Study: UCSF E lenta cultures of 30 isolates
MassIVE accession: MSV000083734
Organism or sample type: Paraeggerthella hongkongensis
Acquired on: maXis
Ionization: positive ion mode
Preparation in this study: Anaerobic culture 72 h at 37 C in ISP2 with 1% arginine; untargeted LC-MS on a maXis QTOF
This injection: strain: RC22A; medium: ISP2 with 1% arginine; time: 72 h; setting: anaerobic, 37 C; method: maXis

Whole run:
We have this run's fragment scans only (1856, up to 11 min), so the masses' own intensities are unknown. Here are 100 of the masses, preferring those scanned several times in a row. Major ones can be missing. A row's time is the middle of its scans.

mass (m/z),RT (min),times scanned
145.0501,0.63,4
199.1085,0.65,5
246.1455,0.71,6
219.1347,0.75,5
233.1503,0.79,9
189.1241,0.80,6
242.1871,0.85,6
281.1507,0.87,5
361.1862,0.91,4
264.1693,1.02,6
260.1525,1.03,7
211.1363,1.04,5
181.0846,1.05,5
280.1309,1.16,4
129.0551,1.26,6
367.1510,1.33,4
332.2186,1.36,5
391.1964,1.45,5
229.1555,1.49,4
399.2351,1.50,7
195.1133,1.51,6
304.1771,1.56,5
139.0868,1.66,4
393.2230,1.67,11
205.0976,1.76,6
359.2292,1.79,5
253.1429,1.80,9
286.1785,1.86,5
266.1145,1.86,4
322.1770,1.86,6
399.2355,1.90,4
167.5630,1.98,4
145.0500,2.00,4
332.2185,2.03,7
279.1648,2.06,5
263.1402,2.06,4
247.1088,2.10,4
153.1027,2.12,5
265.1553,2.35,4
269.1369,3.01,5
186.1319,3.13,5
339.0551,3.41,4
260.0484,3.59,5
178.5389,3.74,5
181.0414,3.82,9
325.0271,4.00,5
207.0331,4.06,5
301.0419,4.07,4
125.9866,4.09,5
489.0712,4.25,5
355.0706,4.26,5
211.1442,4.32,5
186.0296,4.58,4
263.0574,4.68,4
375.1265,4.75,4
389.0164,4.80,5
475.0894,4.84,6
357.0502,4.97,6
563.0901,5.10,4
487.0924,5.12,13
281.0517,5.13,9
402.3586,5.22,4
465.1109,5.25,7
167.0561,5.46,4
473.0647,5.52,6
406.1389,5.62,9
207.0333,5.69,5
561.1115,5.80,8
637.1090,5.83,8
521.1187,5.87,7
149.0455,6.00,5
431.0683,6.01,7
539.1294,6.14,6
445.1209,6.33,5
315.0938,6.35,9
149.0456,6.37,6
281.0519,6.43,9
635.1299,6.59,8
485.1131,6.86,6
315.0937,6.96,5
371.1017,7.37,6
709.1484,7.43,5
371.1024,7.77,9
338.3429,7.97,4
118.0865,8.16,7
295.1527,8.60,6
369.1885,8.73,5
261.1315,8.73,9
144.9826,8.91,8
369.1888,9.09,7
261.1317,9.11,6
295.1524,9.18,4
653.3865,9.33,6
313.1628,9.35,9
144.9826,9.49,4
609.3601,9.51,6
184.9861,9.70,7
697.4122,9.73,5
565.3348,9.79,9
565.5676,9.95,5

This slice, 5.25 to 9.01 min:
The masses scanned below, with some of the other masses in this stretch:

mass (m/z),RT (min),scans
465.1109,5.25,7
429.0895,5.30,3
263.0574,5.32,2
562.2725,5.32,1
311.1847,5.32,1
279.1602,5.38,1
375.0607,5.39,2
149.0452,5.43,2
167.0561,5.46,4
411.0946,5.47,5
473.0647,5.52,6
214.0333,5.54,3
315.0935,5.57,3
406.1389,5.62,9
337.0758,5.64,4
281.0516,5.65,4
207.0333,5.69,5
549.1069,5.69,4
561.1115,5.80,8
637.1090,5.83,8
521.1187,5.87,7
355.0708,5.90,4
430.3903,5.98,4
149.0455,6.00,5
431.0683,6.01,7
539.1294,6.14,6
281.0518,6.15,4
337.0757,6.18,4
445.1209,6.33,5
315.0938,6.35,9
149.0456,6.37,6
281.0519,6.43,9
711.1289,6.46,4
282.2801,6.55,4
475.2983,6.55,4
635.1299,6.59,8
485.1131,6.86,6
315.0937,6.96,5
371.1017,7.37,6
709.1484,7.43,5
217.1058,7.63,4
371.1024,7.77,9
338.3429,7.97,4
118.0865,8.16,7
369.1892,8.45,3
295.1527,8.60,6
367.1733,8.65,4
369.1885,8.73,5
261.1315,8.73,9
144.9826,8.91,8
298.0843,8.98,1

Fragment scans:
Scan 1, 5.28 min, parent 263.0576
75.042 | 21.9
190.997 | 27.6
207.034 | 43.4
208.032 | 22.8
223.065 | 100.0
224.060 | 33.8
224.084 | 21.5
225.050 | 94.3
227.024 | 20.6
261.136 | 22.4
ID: Reads as siloxane background ion. A better scan would help confirm this.

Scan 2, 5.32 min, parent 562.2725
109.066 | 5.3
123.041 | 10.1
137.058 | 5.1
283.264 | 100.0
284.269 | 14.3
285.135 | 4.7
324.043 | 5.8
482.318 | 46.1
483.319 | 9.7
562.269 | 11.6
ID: Mass differences fit SO3 to 482.318. Low-mass fragments fit 109.066 C7H9O+. No formula scored well. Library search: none.

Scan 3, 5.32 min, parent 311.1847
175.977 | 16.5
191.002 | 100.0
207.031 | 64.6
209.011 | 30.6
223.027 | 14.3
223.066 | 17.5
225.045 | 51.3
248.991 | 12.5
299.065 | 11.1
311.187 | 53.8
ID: Ion formula probably C17H27O5+. Another ion of the same compound would help confirm this. Some main peaks are unassigned, so the spectrum may be mixed.

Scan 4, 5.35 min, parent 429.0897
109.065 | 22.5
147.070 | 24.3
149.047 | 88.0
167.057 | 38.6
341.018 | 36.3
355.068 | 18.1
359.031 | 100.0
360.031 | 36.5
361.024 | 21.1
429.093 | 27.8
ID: No formula scored well. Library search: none.

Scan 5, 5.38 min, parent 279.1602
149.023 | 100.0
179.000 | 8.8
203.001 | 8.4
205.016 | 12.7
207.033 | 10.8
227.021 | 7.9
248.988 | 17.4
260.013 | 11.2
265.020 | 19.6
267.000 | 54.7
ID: Likely formula C16H22O4 ([M+H]+, ion C16H23O4+). Some main peaks are unassigned, so the spectrum may be mixed.

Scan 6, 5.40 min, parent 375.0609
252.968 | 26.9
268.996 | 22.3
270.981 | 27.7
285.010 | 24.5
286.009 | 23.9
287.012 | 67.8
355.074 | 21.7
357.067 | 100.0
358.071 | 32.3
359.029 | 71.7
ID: Ion formula probably C17H17ClNaO6+.

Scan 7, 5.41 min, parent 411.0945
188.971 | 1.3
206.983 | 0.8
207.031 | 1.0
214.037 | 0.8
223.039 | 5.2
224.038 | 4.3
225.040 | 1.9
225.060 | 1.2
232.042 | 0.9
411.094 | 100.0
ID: Reads as metal adduct ion.

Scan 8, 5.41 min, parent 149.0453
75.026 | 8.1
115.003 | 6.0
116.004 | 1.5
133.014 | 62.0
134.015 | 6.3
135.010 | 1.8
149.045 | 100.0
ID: Composition C5H9O5+; not identified further. A better scan would help confirm this.
Assigned peaks:
  115.003: C4H3O4+
  133.014: C4H5O5+
  149.045: C5H9O5+ precursor

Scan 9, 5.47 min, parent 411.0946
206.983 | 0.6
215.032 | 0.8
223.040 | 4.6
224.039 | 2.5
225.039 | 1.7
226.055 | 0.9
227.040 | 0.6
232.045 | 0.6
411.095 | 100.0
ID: Reads as metal adduct ion.

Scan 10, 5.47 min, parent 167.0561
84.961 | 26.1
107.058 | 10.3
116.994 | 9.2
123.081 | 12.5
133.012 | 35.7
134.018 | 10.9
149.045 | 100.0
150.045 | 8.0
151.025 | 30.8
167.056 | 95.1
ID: Composition C6H15OS2+; not identified further. Another ion of the same compound would help confirm this.

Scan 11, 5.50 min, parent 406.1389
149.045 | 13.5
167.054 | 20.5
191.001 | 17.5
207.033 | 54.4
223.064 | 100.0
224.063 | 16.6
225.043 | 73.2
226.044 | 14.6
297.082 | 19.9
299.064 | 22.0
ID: Reads as siloxane background ion.

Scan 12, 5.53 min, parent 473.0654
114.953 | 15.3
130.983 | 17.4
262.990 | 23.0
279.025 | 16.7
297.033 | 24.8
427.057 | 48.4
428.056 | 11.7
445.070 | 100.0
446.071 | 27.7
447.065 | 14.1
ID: Mass differences fit CO to 445.070, C6H8O6 to 297.033. No formula scored well. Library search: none.

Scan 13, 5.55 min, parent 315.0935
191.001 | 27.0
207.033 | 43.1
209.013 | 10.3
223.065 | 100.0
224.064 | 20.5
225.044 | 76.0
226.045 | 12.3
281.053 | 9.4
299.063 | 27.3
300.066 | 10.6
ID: Reads as siloxane background ion.

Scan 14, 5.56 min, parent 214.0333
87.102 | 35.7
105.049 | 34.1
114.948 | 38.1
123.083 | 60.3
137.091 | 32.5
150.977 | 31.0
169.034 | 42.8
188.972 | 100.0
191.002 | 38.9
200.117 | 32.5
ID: No formula scored well. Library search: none.

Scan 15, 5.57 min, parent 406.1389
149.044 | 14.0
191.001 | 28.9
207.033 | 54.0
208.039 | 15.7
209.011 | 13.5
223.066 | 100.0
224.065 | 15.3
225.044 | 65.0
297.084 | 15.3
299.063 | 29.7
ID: Reads as siloxane background ion.

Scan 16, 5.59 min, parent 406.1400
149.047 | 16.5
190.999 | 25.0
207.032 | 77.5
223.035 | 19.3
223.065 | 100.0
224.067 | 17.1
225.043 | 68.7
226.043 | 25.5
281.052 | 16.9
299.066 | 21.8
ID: Reads as siloxane background ion.

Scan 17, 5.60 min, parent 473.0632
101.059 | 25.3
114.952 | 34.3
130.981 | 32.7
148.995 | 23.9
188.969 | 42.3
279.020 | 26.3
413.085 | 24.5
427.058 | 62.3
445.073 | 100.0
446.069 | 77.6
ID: Mass differences fit CH2O2 to 427.058. No formula scored well. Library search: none.

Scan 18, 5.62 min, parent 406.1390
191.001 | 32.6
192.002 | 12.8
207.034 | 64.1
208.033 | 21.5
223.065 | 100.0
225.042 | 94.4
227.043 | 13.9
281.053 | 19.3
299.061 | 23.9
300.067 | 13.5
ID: No formula scored well. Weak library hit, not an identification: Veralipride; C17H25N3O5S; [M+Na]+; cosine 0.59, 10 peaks.

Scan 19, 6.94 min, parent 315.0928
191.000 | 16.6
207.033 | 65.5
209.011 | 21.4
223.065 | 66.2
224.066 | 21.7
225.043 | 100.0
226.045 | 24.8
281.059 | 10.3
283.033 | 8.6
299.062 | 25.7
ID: Reads as siloxane background ion.

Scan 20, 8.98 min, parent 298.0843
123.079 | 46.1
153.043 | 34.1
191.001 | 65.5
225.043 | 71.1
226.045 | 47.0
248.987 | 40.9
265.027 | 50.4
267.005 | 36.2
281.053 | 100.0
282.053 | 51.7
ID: No formula scored well. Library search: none.

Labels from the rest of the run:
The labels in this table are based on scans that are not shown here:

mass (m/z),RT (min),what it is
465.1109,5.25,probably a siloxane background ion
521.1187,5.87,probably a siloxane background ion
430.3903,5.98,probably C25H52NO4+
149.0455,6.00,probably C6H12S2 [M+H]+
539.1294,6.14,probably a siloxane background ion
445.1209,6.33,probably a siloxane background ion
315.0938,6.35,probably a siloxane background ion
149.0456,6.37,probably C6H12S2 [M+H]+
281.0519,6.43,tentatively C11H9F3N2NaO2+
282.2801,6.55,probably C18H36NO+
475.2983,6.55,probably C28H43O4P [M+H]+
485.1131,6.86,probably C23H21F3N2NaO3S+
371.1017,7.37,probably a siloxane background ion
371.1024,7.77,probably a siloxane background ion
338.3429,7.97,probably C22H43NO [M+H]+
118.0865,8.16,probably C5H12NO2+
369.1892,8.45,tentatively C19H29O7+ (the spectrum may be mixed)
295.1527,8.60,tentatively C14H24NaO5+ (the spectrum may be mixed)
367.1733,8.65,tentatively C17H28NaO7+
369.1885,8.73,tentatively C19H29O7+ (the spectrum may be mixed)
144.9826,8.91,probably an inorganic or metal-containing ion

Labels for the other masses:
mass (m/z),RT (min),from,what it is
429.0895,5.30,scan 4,unknown
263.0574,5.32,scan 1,probably a siloxane background ion
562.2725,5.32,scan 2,unknown
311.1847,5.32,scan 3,tentatively C17H27O5+ (the spectrum may be mixed)
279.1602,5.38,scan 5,probably C16H22O4 [M+H]+ (the spectrum may be mixed)
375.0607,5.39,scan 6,tentatively C17H17ClNaO6+
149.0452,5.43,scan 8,probably C5H9O5+
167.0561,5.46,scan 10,probably C6H15OS2+
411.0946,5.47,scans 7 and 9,probably a metal adduct ion
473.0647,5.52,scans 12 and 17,unknown
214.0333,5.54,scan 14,unknown
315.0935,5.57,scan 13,probably a siloxane background ion
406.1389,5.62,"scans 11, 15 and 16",probably a siloxane background ion
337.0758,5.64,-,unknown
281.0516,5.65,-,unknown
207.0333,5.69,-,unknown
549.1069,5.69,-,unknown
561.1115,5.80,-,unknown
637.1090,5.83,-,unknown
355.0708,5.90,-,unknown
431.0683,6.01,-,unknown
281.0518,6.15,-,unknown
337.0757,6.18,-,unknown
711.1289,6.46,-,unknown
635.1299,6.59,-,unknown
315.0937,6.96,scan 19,probably a siloxane background ion
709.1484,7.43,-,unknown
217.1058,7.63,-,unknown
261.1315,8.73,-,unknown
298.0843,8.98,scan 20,unknown